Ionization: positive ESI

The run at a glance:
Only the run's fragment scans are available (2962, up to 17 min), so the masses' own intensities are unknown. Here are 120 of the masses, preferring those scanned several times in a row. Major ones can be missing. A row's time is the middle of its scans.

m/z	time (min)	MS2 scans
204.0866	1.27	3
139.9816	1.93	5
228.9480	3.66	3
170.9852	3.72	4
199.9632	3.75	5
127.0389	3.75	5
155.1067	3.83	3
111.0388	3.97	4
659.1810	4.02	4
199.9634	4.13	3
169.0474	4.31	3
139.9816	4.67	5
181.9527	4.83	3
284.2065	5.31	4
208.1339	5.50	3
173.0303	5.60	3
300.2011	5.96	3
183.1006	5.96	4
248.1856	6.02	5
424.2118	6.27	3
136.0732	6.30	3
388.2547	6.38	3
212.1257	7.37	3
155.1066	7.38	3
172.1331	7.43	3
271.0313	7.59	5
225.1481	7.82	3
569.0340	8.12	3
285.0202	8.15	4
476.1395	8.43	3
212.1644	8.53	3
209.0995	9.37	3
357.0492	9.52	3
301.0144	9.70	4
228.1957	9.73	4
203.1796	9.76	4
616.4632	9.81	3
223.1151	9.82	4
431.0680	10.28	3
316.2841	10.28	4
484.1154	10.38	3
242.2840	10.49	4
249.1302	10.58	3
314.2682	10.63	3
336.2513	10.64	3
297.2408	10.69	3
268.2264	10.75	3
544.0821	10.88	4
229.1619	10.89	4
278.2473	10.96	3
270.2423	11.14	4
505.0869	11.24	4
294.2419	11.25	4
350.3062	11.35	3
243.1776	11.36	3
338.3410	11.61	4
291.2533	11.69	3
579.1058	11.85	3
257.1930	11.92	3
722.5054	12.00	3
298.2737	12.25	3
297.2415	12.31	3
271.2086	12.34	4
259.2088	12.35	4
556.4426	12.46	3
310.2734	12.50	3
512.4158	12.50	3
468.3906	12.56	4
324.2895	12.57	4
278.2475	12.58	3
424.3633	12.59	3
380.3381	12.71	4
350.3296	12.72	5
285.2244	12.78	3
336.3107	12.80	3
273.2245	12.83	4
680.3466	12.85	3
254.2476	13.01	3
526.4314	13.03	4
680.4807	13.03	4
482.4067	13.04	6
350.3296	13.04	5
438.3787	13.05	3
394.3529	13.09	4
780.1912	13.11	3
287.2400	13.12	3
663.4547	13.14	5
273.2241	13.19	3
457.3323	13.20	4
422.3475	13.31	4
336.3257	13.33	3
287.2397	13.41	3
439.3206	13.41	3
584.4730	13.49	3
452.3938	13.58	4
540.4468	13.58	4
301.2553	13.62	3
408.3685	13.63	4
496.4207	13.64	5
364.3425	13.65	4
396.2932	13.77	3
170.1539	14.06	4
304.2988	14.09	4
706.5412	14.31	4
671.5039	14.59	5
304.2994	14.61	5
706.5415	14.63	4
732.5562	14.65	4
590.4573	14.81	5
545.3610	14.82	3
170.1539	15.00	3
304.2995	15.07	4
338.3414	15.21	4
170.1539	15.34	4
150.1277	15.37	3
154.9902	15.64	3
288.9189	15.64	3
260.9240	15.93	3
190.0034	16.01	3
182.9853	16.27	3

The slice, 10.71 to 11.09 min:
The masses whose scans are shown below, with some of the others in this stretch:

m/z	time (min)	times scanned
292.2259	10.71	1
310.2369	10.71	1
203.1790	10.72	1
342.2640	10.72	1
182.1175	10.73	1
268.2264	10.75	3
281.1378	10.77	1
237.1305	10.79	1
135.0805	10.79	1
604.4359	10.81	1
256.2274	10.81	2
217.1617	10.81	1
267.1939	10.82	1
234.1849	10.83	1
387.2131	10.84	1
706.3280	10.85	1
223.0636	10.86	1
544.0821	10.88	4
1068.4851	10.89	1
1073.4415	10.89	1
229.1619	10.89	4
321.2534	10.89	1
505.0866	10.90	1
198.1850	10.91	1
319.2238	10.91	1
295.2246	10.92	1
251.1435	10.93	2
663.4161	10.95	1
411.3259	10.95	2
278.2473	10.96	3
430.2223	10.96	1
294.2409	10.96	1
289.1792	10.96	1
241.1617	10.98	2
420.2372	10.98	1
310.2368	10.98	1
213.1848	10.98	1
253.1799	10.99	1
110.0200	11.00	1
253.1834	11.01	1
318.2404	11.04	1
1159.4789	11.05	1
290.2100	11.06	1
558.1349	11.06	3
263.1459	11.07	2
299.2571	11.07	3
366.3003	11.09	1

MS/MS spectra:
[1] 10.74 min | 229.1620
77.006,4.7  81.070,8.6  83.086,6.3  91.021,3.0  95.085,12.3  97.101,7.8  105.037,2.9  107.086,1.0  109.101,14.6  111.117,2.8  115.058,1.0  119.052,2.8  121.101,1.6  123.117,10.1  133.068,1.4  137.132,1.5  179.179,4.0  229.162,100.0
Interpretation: C13H25OS+; most likely C13H24OS as [M+H]+. No structure assigned. Estimated probability 0.92.
Annotated peaks:
229.162 precursor
179.179 C13H23+ (loss of H2OS)
137.132 C10H17+ (loss of C3H8OS)
133.068 C6H13OS+ (loss of C7H12)
123.117 C9H15+
121.101 C9H13+
119.052 C5H11OS+
115.058 C6H11S+
111.117 C8H15+
109.101 C8H13+
107.086 C8H11+
105.037 C4H9OS+
97.101 C7H13+
95.085 C7H11+
91.021 C3H7OS+
83.086 C6H11+
81.070 C6H9+
77.006 C2H5OS+

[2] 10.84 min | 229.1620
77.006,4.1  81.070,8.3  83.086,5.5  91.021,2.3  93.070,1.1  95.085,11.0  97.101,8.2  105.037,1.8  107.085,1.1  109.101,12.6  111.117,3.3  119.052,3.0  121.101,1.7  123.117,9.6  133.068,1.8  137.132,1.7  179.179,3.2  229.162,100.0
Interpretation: C13H25OS+; most likely C13H24OS as [M+H]+. No structure assigned. Estimated probability 0.92.
Annotated peaks:
229.162 precursor
179.179 C13H23+ (loss of H2OS)
137.132 C10H17+ (loss of C3H8OS)
133.068 C6H13OS+ (loss of C7H12)
123.117 C9H15+
121.101 C9H13+
119.052 C5H11OS+
111.117 C8H15+
109.101 C8H13+
107.085 C8H11+
105.037 C4H9OS+
97.101 C7H13+
95.085 C7H11+
93.070 C7H9+
91.021 C3H7OS+
83.086 C6H11+
81.070 C6H9+
77.006 C2H5OS+

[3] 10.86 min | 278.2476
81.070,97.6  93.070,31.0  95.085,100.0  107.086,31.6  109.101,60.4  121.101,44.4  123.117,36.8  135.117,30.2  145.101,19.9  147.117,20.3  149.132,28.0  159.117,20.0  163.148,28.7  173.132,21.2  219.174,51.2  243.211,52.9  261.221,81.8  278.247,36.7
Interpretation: Composition C18H32NO+; not identified further. Estimated probability 0.96.
Annotated peaks:
278.247 precursor
261.221 C18H29O+ (loss of NH3)
243.211 C18H27+ (loss of H2O + NH3)
219.174 C15H23O+ (loss of C3H9N)
163.148 C12H19+
149.132 C11H17+
147.117 C11H15+
145.101 C11H13+
135.117 C10H15+
123.117 C9H15+
121.101 C9H13+
109.101 C8H13+
107.086 C8H11+
95.085 C7H11+
93.070 C7H9+
81.070 C6H9+

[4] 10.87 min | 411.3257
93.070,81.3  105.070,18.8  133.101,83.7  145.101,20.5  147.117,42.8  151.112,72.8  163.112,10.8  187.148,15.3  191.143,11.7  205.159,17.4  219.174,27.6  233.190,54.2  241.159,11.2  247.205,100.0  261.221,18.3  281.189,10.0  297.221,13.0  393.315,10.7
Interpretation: C28H43O2+; most likely C28H42O2 as [M+H]+. No structure assigned. Estimated probability 0.94.
Annotated peaks:
393.315 C28H41O+ (loss of H2O)
297.221 C21H29O+
281.189 C20H25O+
261.221 C18H29O+
247.205 C17H27O+
241.159 C17H21O+
233.190 C16H25O+
219.174 C15H23O+
205.159 C14H21O+
191.143 C13H19O+
187.148 C14H19+
163.112 C11H15O+
151.112 C10H15O+
147.117 C11H15+
145.101 C11H13+
133.101 C10H13+
105.070 C8H9+
93.070 C7H9+

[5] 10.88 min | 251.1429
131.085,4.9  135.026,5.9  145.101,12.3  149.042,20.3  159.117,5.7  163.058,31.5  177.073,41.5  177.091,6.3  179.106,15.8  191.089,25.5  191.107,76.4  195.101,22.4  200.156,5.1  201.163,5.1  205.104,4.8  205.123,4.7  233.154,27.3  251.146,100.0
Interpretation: Elutes with scan 1, and together they fit one molecule, C13H24OS, as [M+H]+ there and [M+Na]+ here. Going by this scan only: Fragments with one fitting formula: 159.117 C12H15+, 145.101 C11H13+, 131.085 C10H11+. No formula scored well. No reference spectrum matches.

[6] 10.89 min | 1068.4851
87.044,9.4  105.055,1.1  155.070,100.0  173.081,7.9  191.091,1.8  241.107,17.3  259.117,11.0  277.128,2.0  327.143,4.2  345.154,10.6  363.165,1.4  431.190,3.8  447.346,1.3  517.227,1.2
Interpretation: C48H78NO25+; most likely C48H74O25 as [M+NH4]+. No structure assigned. Estimated probability 0.90.
Possible structures for C48H74O25 [M+NH4]+ (probability):
0.21 CC(O)CC(=O)OC(C)CC(=O)OC(C)CC(=O)OC(C)CC(=O)OC(C)CC(=O)OC(C)CC(=O)OC(C)CC(=O)OC(C)CC(=O)OC(C)CC(=O)OC(C)CC(=O)OC(C)CC(=O)OC(C)CC(=O)O (in silico)
0.79 not listed
Annotated peaks:
345.154 C16H25O8+
327.143 C16H23O7+
259.117 C12H19O6+
241.107 C12H17O5+
173.081 C8H13O4+
155.070 C8H11O3+
87.044 C4H7O2+

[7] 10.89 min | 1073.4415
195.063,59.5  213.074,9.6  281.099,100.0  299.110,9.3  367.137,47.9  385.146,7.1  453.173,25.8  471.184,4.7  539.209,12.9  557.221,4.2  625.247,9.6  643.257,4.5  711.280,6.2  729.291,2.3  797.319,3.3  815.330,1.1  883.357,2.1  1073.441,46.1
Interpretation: Appears at about the same time as scan 6, and together they fit one molecule, C48H74O25, as [M+NH4]+ there and [M+Na]+ here. So this ion is probably C48H74NaO25+.
Possible structures for C48H74O25 [M+Na]+ (probability):
0.22 CC(O)CC(=O)OC(C)CC(=O)OC(C)CC(=O)OC(C)CC(=O)OC(C)CC(=O)OC(C)CC(=O)OC(C)CC(=O)OC(C)CC(=O)OC(C)CC(=O)OC(C)CC(=O)OC(C)CC(=O)OC(C)CC(=O)O (in silico)
0.78 not listed
Annotated peaks:
1073.441 precursor
711.280 C32H48NaO16+
385.146 C16H26NaO9+
299.110 C12H20NaO7+
281.099 C12H18NaO6+
213.074 C8H14NaO5+
195.063 C8H12NaO4+

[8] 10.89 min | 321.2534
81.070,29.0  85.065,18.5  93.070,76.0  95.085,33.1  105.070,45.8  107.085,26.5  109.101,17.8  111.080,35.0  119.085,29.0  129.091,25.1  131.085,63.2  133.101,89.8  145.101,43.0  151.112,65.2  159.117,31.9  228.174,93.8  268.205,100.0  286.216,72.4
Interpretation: Composition C19H33N2O2+; not identified further. Estimated probability 1.00.
Annotated peaks:
286.216 C19H28NO+ (loss of H2O + NH3)
268.205 C19H26N+ (loss of 2 H2O + NH3)
228.174 C16H22N+
159.117 C12H15+
151.112 C10H15O+
145.101 C11H13+
133.101 C10H13+
131.085 C10H11+
129.091 C7H13O2+
119.085 C9H11+
111.080 C7H11O+
109.101 C8H13+
107.085 C8H11+
105.070 C8H9+
95.085 C7H11+
93.070 C7H9+
85.065 C5H9O+
81.070 C6H9+

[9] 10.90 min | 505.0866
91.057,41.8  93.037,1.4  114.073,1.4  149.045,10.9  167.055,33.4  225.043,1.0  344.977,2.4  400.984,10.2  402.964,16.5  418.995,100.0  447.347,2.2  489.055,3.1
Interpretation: No formula scored well. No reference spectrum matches.

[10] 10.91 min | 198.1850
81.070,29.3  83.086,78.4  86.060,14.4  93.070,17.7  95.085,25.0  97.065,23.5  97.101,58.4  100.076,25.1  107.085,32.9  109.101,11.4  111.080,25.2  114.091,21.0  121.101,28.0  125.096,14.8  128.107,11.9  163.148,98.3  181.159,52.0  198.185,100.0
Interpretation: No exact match. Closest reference: 3-hydroxylauric acid, CCCCCCCCCC(O)CC(=O)O ([M+H-H2O]+ 199.1693), shifted by -0.9840 (+HN -O). Ion formula C12H24NO+. Most simply O replaced by NH (such as acid to amide), position undetermined.
Annotated peaks:
198.185 precursor
181.159 C12H21O+ (loss of NH3)
163.148 C12H19+ (loss of H2O + NH3)
128.107 C7H14NO+ (loss of C5H10)
125.096 C8H13O+ (loss of C4H11N)
121.101 C9H13+
114.091 C6H12NO+ (loss of C6H12)
111.080 C7H11O+ (loss of C5H13N)
109.101 C8H13+ (loss of C4H11NO)
107.085 C8H11+
100.076 C5H10NO+ (loss of C7H14)
97.101 C7H13+
97.065 C6H9O+
95.085 C7H11+
93.070 C7H9+
86.060 C4H8NO+
83.086 C6H11+
81.070 C6H9+

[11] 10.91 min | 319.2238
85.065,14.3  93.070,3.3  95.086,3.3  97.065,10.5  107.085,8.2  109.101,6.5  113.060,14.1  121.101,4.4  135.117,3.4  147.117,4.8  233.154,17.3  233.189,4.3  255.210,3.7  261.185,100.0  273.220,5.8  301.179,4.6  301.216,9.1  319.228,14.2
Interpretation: Tentative composition C18H32NaO3+.

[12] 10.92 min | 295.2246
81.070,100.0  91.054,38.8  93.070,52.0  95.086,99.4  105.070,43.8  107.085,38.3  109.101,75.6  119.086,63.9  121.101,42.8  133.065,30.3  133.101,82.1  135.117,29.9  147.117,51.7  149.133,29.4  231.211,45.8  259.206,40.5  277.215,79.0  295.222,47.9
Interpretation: Tentative composition C18H31O3+. Estimated probability 0.80.
Annotated peaks:
277.215 C18H29O2+ (loss of H2O)
259.206 C18H27O+ (loss of 2 H2O)
231.211 C17H27+ (loss of CH2O2 + H2O)
149.133 C11H17+
147.117 C11H15+
135.117 C10H15+
133.101 C10H13+
133.065 C9H9O+
121.101 C9H13+
119.086 C9H11+
109.101 C8H13+
107.085 C8H11+
105.070 C8H9+
95.086 C7H11+
93.070 C7H9+
91.054 C7H7+
81.070 C6H9+

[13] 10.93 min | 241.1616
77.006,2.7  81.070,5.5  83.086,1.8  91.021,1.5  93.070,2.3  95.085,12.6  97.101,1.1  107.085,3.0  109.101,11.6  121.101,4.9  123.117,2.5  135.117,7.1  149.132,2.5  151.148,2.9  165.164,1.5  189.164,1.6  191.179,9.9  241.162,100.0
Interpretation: C14H25OS+; most likely C14H24OS as [M+H]+. No structure assigned. Estimated probability 0.88.
Annotated peaks:
241.162 precursor
191.179 C14H23+ (loss of H2OS)
189.164 C14H21+
165.164 C12H21+ (loss of C2H4OS)
151.148 C11H19+ (loss of C3H6OS)
149.132 C11H17+ (loss of C3H8OS)
135.117 C10H15+
123.117 C9H15+
121.101 C9H13+
109.101 C8H13+
107.085 C8H11+
97.101 C7H13+
95.085 C7H11+
93.070 C7H9+
91.021 C3H7OS+
83.086 C6H11+
81.070 C6H9+
77.006 C2H5OS+

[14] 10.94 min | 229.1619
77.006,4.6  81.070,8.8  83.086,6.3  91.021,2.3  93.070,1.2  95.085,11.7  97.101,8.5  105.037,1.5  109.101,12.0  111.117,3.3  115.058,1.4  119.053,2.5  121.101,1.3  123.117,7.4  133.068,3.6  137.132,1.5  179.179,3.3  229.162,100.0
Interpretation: C13H25OS+; most likely C13H24OS as [M+H]+. No structure assigned. Estimated probability 0.91.
Annotated peaks:
229.162 precursor
179.179 C13H23+ (loss of H2OS)
137.132 C10H17+ (loss of C3H8OS)
133.068 C6H13OS+ (loss of C7H12)
123.117 C9H15+
121.101 C9H13+
119.053 C5H11OS+
115.058 C6H11S+
111.117 C8H15+
109.101 C8H13+
105.037 C4H9OS+
97.101 C7H13+
95.085 C7H11+
93.070 C7H9+
91.021 C3H7OS+
83.086 C6H11+
81.070 C6H9+
77.006 C2H5OS+

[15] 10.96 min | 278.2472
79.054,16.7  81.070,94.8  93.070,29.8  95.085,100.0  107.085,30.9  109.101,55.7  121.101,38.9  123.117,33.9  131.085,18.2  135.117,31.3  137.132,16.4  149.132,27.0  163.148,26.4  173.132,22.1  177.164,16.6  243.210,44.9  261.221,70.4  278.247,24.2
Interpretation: Composition C18H32NO+; not identified further. Estimated probability 0.96.
Annotated peaks:
278.247 precursor
261.221 C18H29O+ (loss of NH3)
243.210 C18H27+ (loss of H2O + NH3)
177.164 C13H21+
163.148 C12H19+
149.132 C11H17+
137.132 C10H17+
135.117 C10H15+
131.085 C10H11+
123.117 C9H15+
121.101 C9H13+
109.101 C8H13+
107.085 C8H11+
95.085 C7H11+
93.070 C7H9+
81.070 C6H9+
79.054 C6H7+

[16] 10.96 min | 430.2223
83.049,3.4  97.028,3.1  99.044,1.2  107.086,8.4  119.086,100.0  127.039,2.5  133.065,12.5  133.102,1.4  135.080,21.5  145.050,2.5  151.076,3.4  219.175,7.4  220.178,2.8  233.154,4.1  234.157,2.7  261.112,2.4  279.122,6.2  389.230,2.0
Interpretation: C24H32NO6+; most likely C24H28O6 as [M+NH4]+. No structure assigned. Estimated probability 0.82.
Annotated peaks:
279.122 C15H19O5+
233.154 C15H21O2+
219.175 C15H23O+
135.080 C9H11O+
133.065 C9H9O+
119.086 C9H11+
107.086 C8H11+

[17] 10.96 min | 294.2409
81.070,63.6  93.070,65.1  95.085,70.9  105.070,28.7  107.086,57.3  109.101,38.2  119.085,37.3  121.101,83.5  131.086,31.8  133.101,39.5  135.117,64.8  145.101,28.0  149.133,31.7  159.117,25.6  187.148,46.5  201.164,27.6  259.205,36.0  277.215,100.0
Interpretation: Composition C18H32NO2+; not identified further. Estimated probability 0.97.
Annotated peaks:
277.215 C18H29O2+ (loss of NH3)
259.205 C18H27O+ (loss of H2O + NH3)
201.164 C15H21+
159.117 C12H15+
149.133 C11H17+
145.101 C11H13+
135.117 C10H15+
133.101 C10H13+
131.086 C10H11+
121.101 C9H13+
119.085 C9H11+
109.101 C8H13+
107.086 C8H11+
105.070 C8H9+
95.085 C7H11+
93.070 C7H9+
81.070 C6H9+

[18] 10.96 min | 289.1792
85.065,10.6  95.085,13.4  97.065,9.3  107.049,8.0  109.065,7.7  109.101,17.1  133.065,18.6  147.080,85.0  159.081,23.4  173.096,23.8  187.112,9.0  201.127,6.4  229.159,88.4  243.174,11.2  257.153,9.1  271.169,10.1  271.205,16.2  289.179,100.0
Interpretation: Composition C18H25O3+; not identified further. Estimated probability 1.00.
Annotated peaks:
289.179 precursor
271.169 C18H23O2+ (loss of H2O)
257.153 C17H21O2+ (loss of CH4O)
243.174 C17H23O+ (loss of CH2O2)
229.159 C16H21O+ (loss of C2H4O2)
201.127 C14H17O+ (loss of C4H8O2)
187.112 C13H15O+
173.096 C12H13O+
159.081 C11H11O+
147.080 C10H11O+
133.065 C9H9O+
109.101 C8H13+
109.065 C7H9O+
107.049 C7H7O+
97.065 C6H9O+
95.085 C7H11+
85.065 C5H9O+

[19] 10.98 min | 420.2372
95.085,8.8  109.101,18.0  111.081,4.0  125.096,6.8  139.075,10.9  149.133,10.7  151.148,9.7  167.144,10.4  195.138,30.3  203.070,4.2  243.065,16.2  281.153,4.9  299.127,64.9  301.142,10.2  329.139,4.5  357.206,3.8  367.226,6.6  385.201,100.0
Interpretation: Tentative composition C23H34NO6+. Estimated probability 0.76.
Annotated peaks:
385.201 C23H29O5+ (loss of H2O + NH3)
301.142 C18H21O4+
203.070 C12H11O3+
195.138 C12H19O2+
167.144 C11H19O+
151.148 C11H19+
149.133 C11H17+
139.075 C8H11O2+
125.096 C8H13O+
111.081 C7H11O+
109.101 C8H13+
95.085 C7H11+

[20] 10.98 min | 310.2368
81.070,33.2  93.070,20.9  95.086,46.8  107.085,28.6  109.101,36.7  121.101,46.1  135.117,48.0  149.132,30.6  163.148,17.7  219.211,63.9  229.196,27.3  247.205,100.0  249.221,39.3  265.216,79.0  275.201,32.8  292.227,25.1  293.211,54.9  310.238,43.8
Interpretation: Precursor ion composition C18H32NO3+; no structure assigned.
Annotated peaks:
310.238 precursor
293.211 C18H29O3+ (loss of NH3)
292.227 C18H30NO2+ (loss of H2O)
275.201 C18H27O2+ (loss of H2O + NH3)
265.216 C17H29O2+ (loss of CH3NO)
249.221 C17H29O+ (loss of CH3NO2)
247.205 C17H27O+ (loss of CH5NO2)
229.196 C17H25+
219.211 C16H27+ (loss of C2H5NO3)
163.148 C12H19+
149.132 C11H17+
135.117 C10H15+
121.101 C9H13+
109.101 C8H13+
107.085 C8H11+
95.086 C7H11+
93.070 C7H9+
81.070 C6H9+

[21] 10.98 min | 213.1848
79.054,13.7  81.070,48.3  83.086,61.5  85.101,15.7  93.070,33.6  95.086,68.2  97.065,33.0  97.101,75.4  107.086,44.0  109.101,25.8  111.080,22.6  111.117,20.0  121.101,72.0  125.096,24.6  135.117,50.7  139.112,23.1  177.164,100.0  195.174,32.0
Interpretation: [M+H]+ of delta-Tridecalactone (C13H24O2); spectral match. CCCCCCCCC1CCCC(=O)O1 No standard was run, so an isomer is possible.
Annotated peaks:
195.174 C13H23O+ (loss of H2O)
177.164 C13H21+ (loss of 2 H2O)
139.112 C9H15O+ (loss of C4H10O)
135.117 C10H15+
125.096 C8H13O+ (loss of C5H12O)
111.117 C8H15+
109.101 C8H13+
107.086 C8H11+
97.101 C7H13+
95.086 C7H11+
93.070 C7H9+
85.101 C6H13+ from *CCCCCC
83.086 C6H11+
81.070 C6H9+

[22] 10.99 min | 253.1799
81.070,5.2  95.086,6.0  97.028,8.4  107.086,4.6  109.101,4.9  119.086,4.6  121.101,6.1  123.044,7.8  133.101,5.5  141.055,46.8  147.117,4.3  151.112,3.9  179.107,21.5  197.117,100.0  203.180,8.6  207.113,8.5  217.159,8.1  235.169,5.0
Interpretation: C15H25O3+; most likely C15H24O3 as [M+H]+. No structure assigned. Estimated probability 0.93.
Annotated peaks:
235.169 C15H23O2+ (loss of H2O)
217.159 C15H21O+ (loss of 2 H2O)
197.117 C11H17O3+ (loss of C4H8)
179.107 C11H15O2+ (loss of C4H10O)
147.117 C11H15+
141.055 C7H9O3+
133.101 C10H13+
123.044 C7H7O2+
121.101 C9H13+
119.086 C9H11+
109.101 C8H13+
107.086 C8H11+
97.028 C5H5O2+
95.086 C7H11+
81.070 C6H9+

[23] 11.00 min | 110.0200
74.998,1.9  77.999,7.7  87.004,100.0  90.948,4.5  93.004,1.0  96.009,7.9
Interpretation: Likely inorganic or metal-containing ion. Estimated probability 0.92.

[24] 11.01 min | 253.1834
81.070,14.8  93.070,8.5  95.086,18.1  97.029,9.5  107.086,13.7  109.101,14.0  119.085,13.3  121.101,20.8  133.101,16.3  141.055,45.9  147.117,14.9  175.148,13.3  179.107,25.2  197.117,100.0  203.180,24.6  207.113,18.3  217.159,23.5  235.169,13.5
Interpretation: No formula scored well. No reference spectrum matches.

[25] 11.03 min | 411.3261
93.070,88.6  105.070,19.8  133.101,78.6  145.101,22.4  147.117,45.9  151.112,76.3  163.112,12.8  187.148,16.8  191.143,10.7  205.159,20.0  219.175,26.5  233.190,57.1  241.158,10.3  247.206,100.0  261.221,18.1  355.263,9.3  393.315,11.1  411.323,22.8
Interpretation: C28H43O2+; most likely C28H42O2 as [M+H]+. No structure assigned. Estimated probability 0.94.
Annotated peaks:
411.323 precursor
393.315 C28H41O+ (loss of H2O)
355.263 C24H35O2+ (loss of C4H8)
261.221 C18H29O+
247.206 C17H27O+
241.158 C17H21O+
233.190 C16H25O+
219.175 C15H23O+
205.159 C14H21O+
191.143 C13H19O+
187.148 C14H19+
163.112 C11H15O+
151.112 C10H15O+
147.117 C11H15+
145.101 C11H13+
133.101 C10H13+
105.070 C8H9+
93.070 C7H9+

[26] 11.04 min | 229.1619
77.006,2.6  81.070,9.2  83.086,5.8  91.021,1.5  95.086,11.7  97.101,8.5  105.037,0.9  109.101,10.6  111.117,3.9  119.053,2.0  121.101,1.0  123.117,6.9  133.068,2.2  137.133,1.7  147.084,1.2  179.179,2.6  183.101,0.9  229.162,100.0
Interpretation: C13H25OS+; most likely C13H24OS as [M+H]+. No structure assigned. Estimated probability 0.91.
Annotated peaks:
229.162 precursor
179.179 C13H23+ (loss of H2OS)
147.084 C7H15OS+ (loss of C6H10)
137.133 C10H17+ (loss of C3H8OS)
133.068 C6H13OS+ (loss of C7H12)
123.117 C9H15+
121.101 C9H13+
119.053 C5H11OS+
111.117 C8H15+
109.101 C8H13+
105.037 C4H9OS+
97.101 C7H13+
95.086 C7H11+
91.021 C3H7OS+
83.086 C6H11+
81.070 C6H9+
77.006 C2H5OS+

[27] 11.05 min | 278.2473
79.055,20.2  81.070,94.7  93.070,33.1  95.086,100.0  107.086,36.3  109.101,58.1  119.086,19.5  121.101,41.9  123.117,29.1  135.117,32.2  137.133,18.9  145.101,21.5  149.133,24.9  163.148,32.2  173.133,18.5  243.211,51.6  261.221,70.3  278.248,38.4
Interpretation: Composition C18H32NO+; not identified further. Estimated probability 0.96.
Annotated peaks:
278.248 precursor
261.221 C18H29O+ (loss of NH3)
243.211 C18H27+ (loss of H2O + NH3)
163.148 C12H19+
149.133 C11H17+
145.101 C11H13+
137.133 C10H17+
135.117 C10H15+
123.117 C9H15+
121.101 C9H13+
119.086 C9H11+
109.101 C8H13+
107.086 C8H11+
95.086 C7H11+
93.070 C7H9+
81.070 C6H9+
79.055 C6H7+

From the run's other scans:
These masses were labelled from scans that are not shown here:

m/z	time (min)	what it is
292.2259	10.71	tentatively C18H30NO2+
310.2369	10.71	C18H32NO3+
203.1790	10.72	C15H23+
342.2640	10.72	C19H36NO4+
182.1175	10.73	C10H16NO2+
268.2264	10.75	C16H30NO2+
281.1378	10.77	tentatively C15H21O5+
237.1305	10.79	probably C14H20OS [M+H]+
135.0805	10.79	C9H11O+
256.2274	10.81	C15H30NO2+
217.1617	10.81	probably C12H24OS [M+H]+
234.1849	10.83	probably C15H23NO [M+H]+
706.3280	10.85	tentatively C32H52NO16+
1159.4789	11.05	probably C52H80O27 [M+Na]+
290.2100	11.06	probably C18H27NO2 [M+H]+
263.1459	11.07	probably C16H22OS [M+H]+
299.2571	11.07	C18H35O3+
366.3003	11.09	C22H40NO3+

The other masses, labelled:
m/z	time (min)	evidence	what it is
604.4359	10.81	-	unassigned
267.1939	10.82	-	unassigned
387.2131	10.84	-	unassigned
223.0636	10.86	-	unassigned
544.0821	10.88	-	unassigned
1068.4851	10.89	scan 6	probably C48H74O25 [M+NH4]+
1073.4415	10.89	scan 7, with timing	probably [M+Na]+ of the molecule that gives 1068.4851 (C48H74O25)
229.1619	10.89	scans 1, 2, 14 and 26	probably C13H24OS [M+H]+
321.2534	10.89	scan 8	C19H33N2O2+
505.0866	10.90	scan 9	unassigned
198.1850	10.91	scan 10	C12H24NO+
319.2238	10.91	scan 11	tentatively C18H32NaO3+
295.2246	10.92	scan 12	tentatively C18H31O3+
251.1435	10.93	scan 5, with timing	probably [M+Na]+ of the molecule that gives 229.1619 (C13H24OS)
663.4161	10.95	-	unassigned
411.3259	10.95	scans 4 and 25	probably C28H42O2 [M+H]+
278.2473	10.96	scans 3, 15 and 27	C18H32NO+
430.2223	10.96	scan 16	probably C24H28O6 [M+NH4]+
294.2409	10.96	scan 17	C18H32NO2+
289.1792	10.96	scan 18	C18H25O3+
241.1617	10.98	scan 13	probably C14H24OS [M+H]+
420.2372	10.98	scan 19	tentatively C23H34NO6+
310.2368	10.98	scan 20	C18H32NO3+
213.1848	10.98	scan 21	putatively delta-Tridecalactone, C13H24O2 [M+H]+
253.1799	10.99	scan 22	probably C15H24O3 [M+H]+
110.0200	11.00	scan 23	probably an inorganic or metal-containing ion
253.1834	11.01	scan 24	unassigned
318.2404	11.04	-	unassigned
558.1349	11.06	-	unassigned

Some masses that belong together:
- At 10.89 min, 2 masses probably come from one molecule, C48H74O25: 1068.4851 [M+NH4]+ and 1073.4415 [M+Na]+.
- At 10.89 min, 2 masses probably come from one molecule, C13H24OS: 229.1619 [M+H]+ and 251.1435 [M+Na]+.